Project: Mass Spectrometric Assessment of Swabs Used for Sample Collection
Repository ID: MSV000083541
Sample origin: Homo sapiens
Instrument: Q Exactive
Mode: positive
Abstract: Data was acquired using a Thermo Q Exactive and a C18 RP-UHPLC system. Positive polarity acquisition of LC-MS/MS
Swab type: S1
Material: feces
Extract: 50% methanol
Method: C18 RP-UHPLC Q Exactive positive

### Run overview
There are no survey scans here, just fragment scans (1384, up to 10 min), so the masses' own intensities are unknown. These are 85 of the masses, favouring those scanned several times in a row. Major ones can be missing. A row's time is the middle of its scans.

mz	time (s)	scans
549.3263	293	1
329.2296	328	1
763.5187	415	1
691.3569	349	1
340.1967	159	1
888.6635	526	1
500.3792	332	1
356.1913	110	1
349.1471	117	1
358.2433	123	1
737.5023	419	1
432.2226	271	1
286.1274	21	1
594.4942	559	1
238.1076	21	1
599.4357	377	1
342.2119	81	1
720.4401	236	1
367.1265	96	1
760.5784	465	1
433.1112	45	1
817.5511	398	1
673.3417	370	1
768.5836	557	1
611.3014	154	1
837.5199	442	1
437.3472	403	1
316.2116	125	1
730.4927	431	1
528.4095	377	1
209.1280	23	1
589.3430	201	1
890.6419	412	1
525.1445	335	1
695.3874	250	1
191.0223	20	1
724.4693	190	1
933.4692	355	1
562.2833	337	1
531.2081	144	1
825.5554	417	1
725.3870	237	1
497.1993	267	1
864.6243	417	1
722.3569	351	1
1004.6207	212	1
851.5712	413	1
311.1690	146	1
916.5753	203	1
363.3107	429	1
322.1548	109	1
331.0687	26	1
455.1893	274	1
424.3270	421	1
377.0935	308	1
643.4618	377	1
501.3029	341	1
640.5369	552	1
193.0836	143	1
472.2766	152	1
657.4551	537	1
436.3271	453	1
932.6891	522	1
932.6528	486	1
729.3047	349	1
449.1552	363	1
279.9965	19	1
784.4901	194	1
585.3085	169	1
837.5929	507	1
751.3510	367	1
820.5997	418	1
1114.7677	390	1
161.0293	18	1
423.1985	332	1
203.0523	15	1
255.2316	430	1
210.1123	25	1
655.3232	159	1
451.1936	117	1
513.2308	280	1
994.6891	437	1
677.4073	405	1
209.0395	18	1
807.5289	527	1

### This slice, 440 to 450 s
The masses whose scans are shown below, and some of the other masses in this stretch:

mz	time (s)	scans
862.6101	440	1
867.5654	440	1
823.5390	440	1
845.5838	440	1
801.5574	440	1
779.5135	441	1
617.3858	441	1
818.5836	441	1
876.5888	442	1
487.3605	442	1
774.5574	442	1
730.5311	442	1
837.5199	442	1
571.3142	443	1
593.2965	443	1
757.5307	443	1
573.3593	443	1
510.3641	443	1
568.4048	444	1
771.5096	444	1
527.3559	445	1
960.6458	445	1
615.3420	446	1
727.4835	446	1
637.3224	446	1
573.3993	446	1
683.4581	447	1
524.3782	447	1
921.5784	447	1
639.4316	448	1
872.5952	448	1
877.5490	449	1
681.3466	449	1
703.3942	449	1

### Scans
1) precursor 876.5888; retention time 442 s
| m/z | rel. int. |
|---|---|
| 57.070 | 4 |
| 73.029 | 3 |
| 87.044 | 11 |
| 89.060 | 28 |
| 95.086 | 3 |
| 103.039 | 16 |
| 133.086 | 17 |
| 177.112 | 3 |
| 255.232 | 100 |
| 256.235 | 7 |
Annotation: By mass alone: 103.039 C4H7O3+, 89.060 C4H9O2+, 87.044 C4H7O2+. Commonly read as 89.060 (polyethylene glycol unit), though other structures fit. No formula scored well. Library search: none.

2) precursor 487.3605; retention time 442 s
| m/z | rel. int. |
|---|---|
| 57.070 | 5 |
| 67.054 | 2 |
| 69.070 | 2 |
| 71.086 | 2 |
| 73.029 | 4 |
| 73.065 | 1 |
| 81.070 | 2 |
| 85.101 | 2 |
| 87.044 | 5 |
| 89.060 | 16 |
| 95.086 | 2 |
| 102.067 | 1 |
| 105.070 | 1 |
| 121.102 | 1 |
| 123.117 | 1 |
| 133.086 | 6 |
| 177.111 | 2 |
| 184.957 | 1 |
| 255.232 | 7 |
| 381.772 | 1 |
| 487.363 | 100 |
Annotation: By mass alone: 123.117 C9H15+, 121.102 C9H13+, 105.070 C8H9+, 95.086 C7H11+, 89.060 C4H9O2+, 87.044 C4H7O2+, 85.101 C6H13+, 81.070 C6H9+, 73.065 C4H9O+, 73.029 C3H5O2+, 71.086 C5H11+, 69.070 C5H9+, 67.054 C5H7+, 57.070 C4H9+. Commonly read as 89.060 (polyethylene glycol unit), though other structures fit. Candidate ion formulas, none certain: C25H52NaO7+, score 0.10. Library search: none.

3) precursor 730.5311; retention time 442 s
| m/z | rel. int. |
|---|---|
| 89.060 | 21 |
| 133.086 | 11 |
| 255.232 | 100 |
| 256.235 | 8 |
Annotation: Likely CCCCCCCCCCCCCC(=O)OCCOCCOCCOCCOCCOCCOCCOCCOCCOCCOCCO or a close isomer (C36H72O13, [M+NH4]+). Confidence 0.74. Likely class: Fatty Acyls.
Fragment ions: 255.232: C16H31O2+; 89.060: C4H9O2+

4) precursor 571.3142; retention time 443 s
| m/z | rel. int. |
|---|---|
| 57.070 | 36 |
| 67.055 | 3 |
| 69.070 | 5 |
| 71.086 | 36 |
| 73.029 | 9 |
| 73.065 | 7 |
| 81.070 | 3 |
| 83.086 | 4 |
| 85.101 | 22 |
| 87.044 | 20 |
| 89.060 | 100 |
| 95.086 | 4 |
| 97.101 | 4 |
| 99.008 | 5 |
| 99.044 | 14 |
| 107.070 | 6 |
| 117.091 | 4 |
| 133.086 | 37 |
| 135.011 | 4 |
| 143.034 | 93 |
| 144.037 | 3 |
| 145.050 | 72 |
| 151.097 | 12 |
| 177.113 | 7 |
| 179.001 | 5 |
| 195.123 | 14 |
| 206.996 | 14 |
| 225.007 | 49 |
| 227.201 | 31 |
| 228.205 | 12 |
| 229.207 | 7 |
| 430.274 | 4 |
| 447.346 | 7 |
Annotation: By mass alone: 151.097 C6H15O4+, 145.050 C6H9O4+, 143.034 C6H7O4+, 107.070 C4H11O3+, 99.044 C5H7O2+, 89.060 C4H9O2+, 87.044 C4H7O2+, 85.101 C6H13+, 73.065 C4H9O+, 73.029 C3H5O2+, 71.086 C5H11+, 57.070 C4H9+. Commonly read as 89.060 (polyethylene glycol unit), though other structures fit. No formula scored well. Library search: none.

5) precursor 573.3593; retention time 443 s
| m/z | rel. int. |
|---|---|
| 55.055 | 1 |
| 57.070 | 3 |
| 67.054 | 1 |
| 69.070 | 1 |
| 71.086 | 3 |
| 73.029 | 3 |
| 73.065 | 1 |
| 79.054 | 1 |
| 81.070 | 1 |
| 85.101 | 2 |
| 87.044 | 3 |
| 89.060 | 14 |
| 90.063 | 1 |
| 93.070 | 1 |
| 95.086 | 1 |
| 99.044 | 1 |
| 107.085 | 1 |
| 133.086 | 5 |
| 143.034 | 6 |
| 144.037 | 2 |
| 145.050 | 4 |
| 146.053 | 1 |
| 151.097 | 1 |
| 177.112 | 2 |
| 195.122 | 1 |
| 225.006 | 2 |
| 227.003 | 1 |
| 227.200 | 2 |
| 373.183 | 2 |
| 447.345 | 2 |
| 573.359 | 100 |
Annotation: Likely formula C28H54O10 ([M+Na]+, ion C28H54NaO10+). This scan alone may not settle the call. Confidence 0.76.
Fragment ions: 573.359: C28H54NaO10+ precursor; 447.345: C26H48NaO4+ loss of C2H6O6; 373.183: C16H30NaO8+; 227.200: C14H27O2+; 195.122: C8H19O5+; 151.097: C6H15O4+; 145.050: C6H9O4+; 143.034: C6H7O4+; 99.044: C5H7O2+; 95.086: C7H11+; 93.070: C7H9+; 89.060: C4H9O2+; 87.044: C4H7O2+; 85.101: C6H13+; 81.070: C6H9+; 79.054: C6H7+; 73.029: C3H5O2+; 71.086: C5H11+; 69.070: C5H9+; 67.054: C5H7+; 57.070: C4H9+; 55.055: C4H7+

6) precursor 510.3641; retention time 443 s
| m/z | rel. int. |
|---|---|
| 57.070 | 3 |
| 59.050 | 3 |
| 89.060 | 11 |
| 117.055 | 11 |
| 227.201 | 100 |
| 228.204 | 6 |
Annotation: Likely formula C25H48O9 ([M+NH4]+, ion C25H52NO9+). Confidence 0.77.
Fragment ions: 227.201: C14H27O2+; 117.055: C5H9O3+; 89.060: C4H9O2+
Structure candidates for C25H48O9 [M+NH4]+, most likely first: CCCCCCCCCCCC(=O)OCCOCCOCCOCCOCCOCCC(=O)O, p=0.47; CCCCCCCCCCCC(=O)OCCOCCOCCOCCOCCOCC(=O)OC, p=0.17; other, p=0.36

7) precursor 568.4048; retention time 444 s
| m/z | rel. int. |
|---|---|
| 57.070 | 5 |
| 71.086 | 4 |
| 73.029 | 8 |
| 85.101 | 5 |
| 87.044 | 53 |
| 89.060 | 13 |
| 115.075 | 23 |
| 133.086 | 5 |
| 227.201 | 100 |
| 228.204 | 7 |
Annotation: Comes out with scan 5, and the two masses fit one molecule, C28H54O10, as [M+Na]+ there and [M+NH4]+ here. Tentatively CCCCCCCCCCCC(=O)OCCOCCOCCOCCOCCOCCOCCC(=O)OC or a related isomer (C28H54O10, [M+NH4]+). Confidence 0.51. Likely class: Fatty Acyls.
Fragment ions: 227.201: C14H27O2+; 115.075: C6H11O2+; 89.060: C4H9O2+; 87.044: C4H7O2+; 85.101: C6H13+; 73.029: C3H5O2+; 71.086: C5H11+; 57.070: C4H9+
Structure candidates for C28H54O10 [M+NH4]+, most likely first: CCCCCCCCCCCC(=O)OCCOCCOCCOCCOCCOCCOCCC(=O)OC, p=0.41; CCCCCCCCCCCC(=O)OCCOCCOCCOCCOCCOCCOCCOC(C)=O, p=0.26; other, p=0.33

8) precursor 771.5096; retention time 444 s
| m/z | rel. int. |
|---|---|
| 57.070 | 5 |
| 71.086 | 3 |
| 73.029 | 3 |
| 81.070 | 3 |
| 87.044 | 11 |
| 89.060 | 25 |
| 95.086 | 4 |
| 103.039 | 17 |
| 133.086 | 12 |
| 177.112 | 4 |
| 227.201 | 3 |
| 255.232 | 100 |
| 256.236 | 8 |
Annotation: Ion formula probably C38H75O15+. Confidence 0.60.
Fragment ions: 255.232: C16H31O2+; 103.039: C4H7O3+; 89.060: C4H9O2+; 87.044: C4H7O2+; 57.070: C4H9+
Structure candidates for C38H74O15 [M+H]+, most likely first: CCCCCCCCCCCCCC(=O)OCCOCCOCCOCCOCCOCCOCCOCCOCCOCCOCCOCC(=O)O (in silico), p=0.19; other, p=0.81

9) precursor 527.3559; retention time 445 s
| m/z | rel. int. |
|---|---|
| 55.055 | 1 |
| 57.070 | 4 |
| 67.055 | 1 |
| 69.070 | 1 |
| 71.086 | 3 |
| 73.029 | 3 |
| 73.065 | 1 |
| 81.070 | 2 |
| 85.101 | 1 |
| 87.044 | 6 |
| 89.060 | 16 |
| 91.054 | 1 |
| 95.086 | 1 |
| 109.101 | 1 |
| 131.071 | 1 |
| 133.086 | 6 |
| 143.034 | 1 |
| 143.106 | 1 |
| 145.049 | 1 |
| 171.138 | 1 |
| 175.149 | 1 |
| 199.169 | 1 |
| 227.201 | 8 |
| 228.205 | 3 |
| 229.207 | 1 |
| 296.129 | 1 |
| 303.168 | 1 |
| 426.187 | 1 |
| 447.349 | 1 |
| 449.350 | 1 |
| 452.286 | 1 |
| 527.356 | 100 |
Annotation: Ion formula probably C27H52NaO8+. Another ion of the same compound would help confirm this. Confidence 0.59.
Fragment ions: 527.356: C27H52NaO8+ precursor; 227.201: C14H27O2+; 199.169: C12H23O2+; 171.138: C10H19O2+; 145.049: C6H9O4+; 143.106: C8H15O2+; 143.034: C6H7O4+; 109.101: C8H13+; 95.086: C7H11+; 91.054: C7H7+; 87.044: C4H7O2+; 85.101: C6H13+; 81.070: C6H9+; 73.065: C4H9O+; 73.029: C3H5O2+; 71.086: C5H11+; 69.070: C5H9+; 67.055: C5H7+; 57.070: C4H9+; 55.055: C4H7+

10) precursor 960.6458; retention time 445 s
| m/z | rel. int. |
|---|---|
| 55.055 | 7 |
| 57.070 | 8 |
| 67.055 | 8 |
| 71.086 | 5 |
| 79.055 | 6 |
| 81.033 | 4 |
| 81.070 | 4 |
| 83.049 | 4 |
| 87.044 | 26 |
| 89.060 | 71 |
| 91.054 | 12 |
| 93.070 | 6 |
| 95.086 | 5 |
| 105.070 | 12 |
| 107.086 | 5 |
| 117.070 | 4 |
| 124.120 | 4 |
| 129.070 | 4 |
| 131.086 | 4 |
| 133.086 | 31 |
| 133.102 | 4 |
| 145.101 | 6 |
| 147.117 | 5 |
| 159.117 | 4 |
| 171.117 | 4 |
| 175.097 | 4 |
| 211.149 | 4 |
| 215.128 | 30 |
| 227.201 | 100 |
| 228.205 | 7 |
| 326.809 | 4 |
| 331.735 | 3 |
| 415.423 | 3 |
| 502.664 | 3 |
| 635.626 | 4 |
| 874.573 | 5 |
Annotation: Ion formula probably C47H94NO18+. Confidence 0.54.
Fragment ions: 874.573: C42H84NO17+ loss of C5H10O; 227.201: C14H27O2+; 215.128: C11H19O4+; 147.117: C11H15+; 145.101: C11H13+; 117.070: C9H9+; 107.086: C8H11+; 105.070: C8H9+; 95.086: C7H11+; 93.070: C7H9+; 91.054: C7H7+; 89.060: C4H9O2+; 87.044: C4H7O2+; 83.049: C5H7O+; 81.070: C6H9+; 79.055: C6H7+; 71.086: C5H11+; 67.055: C5H7+; 57.070: C4H9+; 55.055: C4H7+
Structure candidates for C47H90O18 [M+NH4]+, most likely first: CCCCCCCCCCCC(=O)OCCOCCOCCOCCOCCOCCOCCOCCOCCOCCOCCOCCOCCOC(=O)CCCCCCCC(=O)O (in silico), p=0.14; other, p=0.86

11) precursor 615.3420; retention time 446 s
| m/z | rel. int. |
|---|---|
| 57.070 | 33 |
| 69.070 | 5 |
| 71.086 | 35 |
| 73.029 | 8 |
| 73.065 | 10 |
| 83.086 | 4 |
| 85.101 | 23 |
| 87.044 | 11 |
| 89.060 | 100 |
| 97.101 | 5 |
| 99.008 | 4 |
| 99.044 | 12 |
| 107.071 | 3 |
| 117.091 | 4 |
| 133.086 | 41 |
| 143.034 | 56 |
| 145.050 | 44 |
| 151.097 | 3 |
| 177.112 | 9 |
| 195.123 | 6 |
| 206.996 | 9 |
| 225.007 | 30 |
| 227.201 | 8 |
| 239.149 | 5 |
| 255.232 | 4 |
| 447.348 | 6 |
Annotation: By mass alone: 145.050 C6H9O4+, 143.034 C6H7O4+, 99.044 C5H7O2+, 89.060 C4H9O2+, 87.044 C4H7O2+, 85.101 C6H13+, 73.065 C4H9O+, 73.029 C3H5O2+, 71.086 C5H11+, 57.070 C4H9+. Commonly read as 89.060 (polyethylene glycol unit), though other structures fit. No formula scored well. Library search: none.

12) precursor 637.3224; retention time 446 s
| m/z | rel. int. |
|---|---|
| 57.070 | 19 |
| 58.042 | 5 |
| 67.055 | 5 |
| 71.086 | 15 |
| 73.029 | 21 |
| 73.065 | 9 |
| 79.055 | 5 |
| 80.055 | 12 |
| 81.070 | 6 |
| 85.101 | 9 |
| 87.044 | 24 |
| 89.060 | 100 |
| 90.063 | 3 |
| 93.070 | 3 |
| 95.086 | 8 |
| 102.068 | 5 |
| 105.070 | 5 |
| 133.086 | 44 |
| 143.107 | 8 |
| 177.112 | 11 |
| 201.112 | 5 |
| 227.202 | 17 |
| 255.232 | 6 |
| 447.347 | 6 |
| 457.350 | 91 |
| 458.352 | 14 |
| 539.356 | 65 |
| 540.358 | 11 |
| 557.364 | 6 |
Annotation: By mass alone: 143.107 C8H15O2+, 95.086 C7H11+, 89.060 C4H9O2+, 87.044 C4H7O2+, 85.101 C6H13+, 81.070 C6H9+, 73.065 C4H9O+, 73.029 C3H5O2+, 71.086 C5H11+, 67.055 C5H7+, 57.070 C4H9+. Commonly read as 89.060 (polyethylene glycol unit), though other structures fit. No formula scored well. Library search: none.

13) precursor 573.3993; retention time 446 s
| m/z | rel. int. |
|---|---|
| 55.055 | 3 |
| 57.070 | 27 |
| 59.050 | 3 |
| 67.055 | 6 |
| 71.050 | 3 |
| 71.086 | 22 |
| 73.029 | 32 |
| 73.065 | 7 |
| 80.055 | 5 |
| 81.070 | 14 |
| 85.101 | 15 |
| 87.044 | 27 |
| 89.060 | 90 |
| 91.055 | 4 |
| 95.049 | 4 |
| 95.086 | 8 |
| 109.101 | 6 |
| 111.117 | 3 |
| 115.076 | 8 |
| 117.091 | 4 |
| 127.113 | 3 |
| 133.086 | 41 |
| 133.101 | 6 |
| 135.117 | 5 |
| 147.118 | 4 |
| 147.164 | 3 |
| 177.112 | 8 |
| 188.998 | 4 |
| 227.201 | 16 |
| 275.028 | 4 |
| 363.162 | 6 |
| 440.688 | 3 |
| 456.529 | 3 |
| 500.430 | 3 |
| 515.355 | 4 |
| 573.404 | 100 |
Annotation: Candidate ion formulas, none certain: C31H57O9+, score 0.76. The first would be C31H56O9 as [M+H]+. If C31H57O9+: assigned ions: 227.201 C14H27O2+, 147.118 C11H15+, 135.117 C10H15+, 117.091 C6H13O2+, 115.076 C6H11O2+, 109.101 C8H13+, 95.086 C7H11+, 95.049 C6H7O+, 91.055 C7H7+, 87.044 C4H7O2+, 85.101 C6H13+, 81.070 C6H9+, 73.065 C4H9O+, 73.029 C3H5O2+, 71.086 C5H11+, 67.055 C5H7+, 57.070 C4H9+. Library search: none.

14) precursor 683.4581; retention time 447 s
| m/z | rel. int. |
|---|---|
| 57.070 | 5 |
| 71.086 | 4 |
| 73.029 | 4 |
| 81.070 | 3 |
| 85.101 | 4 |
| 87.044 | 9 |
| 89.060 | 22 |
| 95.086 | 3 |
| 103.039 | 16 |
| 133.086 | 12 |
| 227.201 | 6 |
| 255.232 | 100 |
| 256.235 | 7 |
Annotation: Ion formula probably C34H67O13+. Confidence 0.51.
Fragment ions: 255.232: C16H31O2+; 227.201: C14H27O2+; 103.039: C4H7O3+; 89.060: C4H9O2+; 87.044: C4H7O2+; 57.070: C4H9+

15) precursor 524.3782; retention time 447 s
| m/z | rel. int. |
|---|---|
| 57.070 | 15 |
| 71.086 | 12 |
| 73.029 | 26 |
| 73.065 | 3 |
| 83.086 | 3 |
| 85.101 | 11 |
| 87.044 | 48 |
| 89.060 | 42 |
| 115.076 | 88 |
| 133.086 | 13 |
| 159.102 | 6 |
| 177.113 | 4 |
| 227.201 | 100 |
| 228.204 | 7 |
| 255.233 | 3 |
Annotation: Tentatively CCCCCCCCCCCC(=O)OCCOCCOCCOCCOCCOCCC(=O)OC or a related isomer (C26H50O9, [M+NH4]+). Confidence 0.50.
Fragment ions: 227.201: C14H27O2+; 159.102: C8H15O3+; 115.076: C6H11O2+; 89.060: C4H9O2+; 87.044: C4H7O2+; 85.101: C6H13+; 73.029: C3H5O2+; 71.086: C5H11+; 57.070: C4H9+
Structure candidates for C26H50O9 [M+NH4]+, most likely first: CCCCCCCCCCCC(=O)OCCOCCOCCOCCOCCOCCC(=O)OC, p=0.15; CCCCCCCCCCCC(=O)OCCOCCOCCOCCOCCOCCOC(C)=O, p=0.12; other, p=0.73

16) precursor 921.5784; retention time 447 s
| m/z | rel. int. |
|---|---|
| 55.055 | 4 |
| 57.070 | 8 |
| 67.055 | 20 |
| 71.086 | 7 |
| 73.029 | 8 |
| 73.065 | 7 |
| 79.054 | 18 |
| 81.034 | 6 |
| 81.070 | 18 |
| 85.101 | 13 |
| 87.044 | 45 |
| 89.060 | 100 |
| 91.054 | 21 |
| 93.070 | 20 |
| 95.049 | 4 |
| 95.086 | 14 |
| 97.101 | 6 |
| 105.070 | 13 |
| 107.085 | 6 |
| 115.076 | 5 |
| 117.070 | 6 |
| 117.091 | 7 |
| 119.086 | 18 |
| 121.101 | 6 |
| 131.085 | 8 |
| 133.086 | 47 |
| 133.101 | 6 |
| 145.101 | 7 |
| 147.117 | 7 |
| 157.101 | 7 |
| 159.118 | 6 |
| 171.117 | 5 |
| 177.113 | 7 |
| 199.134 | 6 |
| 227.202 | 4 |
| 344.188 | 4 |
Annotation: Ion formula probably C45H86NaO17+. Another ion of the same compound would help confirm this. Confidence 0.70.
Fragment ions: 199.134: C11H19O3+; 171.117: C13H15+; 159.118: C12H15+; 157.101: C12H13+; 147.117: C11H15+; 145.101: C11H13+; 131.085: C10H11+; 121.101: C9H13+; 119.086: C9H11+; 117.091: C6H13O2+; 117.070: C9H9+; 115.076: C6H11O2+; 107.085: C8H11+; 105.070: C8H9+; 97.101: C7H13+; 95.086: C7H11+; 95.049: C6H7O+; 93.070: C7H9+; 91.054: C7H7+; 89.060: C4H9O2+; 87.044: C4H7O2+; 85.101: C6H13+; 81.070: C6H9+; 81.034: C5H5O+; 79.054: C6H7+; 73.065: C4H9O+; 73.029: C3H5O2+; 71.086: C5H11+; 67.055: C5H7+; 57.070: C4H9+; 55.055: C4H7+

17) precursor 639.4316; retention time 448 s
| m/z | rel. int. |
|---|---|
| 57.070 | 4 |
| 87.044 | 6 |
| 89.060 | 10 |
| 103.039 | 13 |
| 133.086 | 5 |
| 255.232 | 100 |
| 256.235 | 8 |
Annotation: Ion formula probably C32H63O12+. Confidence 0.54.
Fragment ions: 255.232: C16H31O2+; 103.039: C4H7O3+; 89.060: C4H9O2+; 87.044: C4H7O2+
Structure candidates for C32H62O12 [M+H]+, most likely first: CCCCCCCCCCCCCC(=O)OCCOCCOCCOCCOCCOCCOCCOCCOCC(=O)O (in silico), p=0.15; other, p=0.85

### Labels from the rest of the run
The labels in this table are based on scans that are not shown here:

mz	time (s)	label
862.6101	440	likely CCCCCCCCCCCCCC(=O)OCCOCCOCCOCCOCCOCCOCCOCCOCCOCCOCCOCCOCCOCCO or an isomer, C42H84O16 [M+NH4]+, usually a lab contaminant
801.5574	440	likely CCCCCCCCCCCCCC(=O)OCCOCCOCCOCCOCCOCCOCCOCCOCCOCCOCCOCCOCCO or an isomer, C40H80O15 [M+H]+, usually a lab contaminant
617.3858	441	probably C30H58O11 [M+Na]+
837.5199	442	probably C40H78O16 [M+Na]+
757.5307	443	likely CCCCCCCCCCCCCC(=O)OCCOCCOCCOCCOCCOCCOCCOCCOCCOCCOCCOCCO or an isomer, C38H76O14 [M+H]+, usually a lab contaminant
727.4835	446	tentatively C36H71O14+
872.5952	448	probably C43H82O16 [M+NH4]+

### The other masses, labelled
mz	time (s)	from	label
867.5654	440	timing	probably [M+Na]+ of the molecule that gives 862.6101 (C42H84O16), usually a lab contaminant
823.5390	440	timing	probably [M+Na]+ of the molecule that gives 801.5574 (C40H80O15), usually a lab contaminant
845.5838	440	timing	probably [M+H]+ of the molecule that gives 862.6101 (C42H84O16), usually a lab contaminant
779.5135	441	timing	probably [M+Na]+ of the molecule that gives 757.5307 (C38H76O14), usually a lab contaminant
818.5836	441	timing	probably [M+NH4]+ of the molecule that gives 801.5574 (C40H80O15), usually a lab contaminant
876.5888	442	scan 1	no label
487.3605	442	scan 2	no label
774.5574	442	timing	probably [M+NH4]+ of the molecule that gives 757.5307 (C38H76O14), usually a lab contaminant
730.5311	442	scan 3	likely CCCCCCCCCCCCCC(=O)OCCOCCOCCOCCOCCOCCOCCOCCOCCOCCOCCO or an isomer, C36H72O13 [M+NH4]+, usually a lab contaminant
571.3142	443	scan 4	no label
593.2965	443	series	likely a PEG-type polymer or detergent, one of a series with steps of C2H4O
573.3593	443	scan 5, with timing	probably [M+Na]+ of the molecule that gives 568.4048 (tentatively CCCCCCCCCCCC(=O)OCCOCCOCCOCCOCCOCCOCCC(=O)OC or an isomer), usually a lab contaminant
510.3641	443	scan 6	probably C25H48O9 [M+NH4]+
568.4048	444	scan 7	tentatively CCCCCCCCCCCC(=O)OCCOCCOCCOCCOCCOCCOCCC(=O)OC or an isomer, C28H54O10 [M+NH4]+, usually a lab contaminant
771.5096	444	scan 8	tentatively C38H75O15+
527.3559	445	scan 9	tentatively C27H52NaO8+
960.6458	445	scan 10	tentatively C47H94NO18+
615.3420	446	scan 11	no label
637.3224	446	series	likely a PEG-type polymer or detergent, one of a series with steps of C2H4O
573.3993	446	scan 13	no label
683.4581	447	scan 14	tentatively C34H67O13+
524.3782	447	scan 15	tentatively CCCCCCCCCCCC(=O)OCCOCCOCCOCCOCCOCCC(=O)OC or an isomer, C26H50O9 [M+NH4]+, usually a lab contaminant
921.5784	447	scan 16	tentatively C45H86NaO17+
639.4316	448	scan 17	tentatively C32H63O12+
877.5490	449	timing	probably [M+Na]+ of the molecule that gives 872.5952 (C43H82O16)
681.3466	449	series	likely a PEG-type polymer or detergent, one of a series with steps of C2H4O
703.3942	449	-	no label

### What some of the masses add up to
- At 440 s, 3 masses probably come from one molecule, likely CCCCCCCCCCCCCC(=O)OCCOCCOCCOCCOCCOCCOCCOCCOCCOCCOCCOCCOCCOCCO or an isomer (C42H84O16), usually a lab contaminant: 862.6101 [M+NH4]+, 845.5838 [M+H]+ and 867.5654 [M+Na]+.
- At 440 s, 3 masses probably come from one molecule, likely CCCCCCCCCCCCCC(=O)OCCOCCOCCOCCOCCOCCOCCOCCOCCOCCOCCOCCOCCO or an isomer (C40H80O15), usually a lab contaminant: 801.5574 [M+H]+, 823.5390 [M+Na]+ and 818.5836 [M+NH4]+.
- At 443 s, 3 masses probably come from one molecule, likely CCCCCCCCCCCCCC(=O)OCCOCCOCCOCCOCCOCCOCCOCCOCCOCCOCCOCCO or an isomer (C38H76O14), usually a lab contaminant: 757.5307 [M+H]+, 779.5135 [M+Na]+ and 774.5574 [M+NH4]+.
- At 444 s, 2 masses probably come from one molecule, tentatively CCCCCCCCCCCC(=O)OCCOCCOCCOCCOCCOCCOCCC(=O)OC or an isomer (C28H54O10), usually a lab contaminant: 568.4048 [M+NH4]+ and 573.3593 [M+Na]+.
- At 448 s, 2 masses probably come from one molecule, C43H82O16: 872.5952 [M+NH4]+ and 877.5490 [M+Na]+.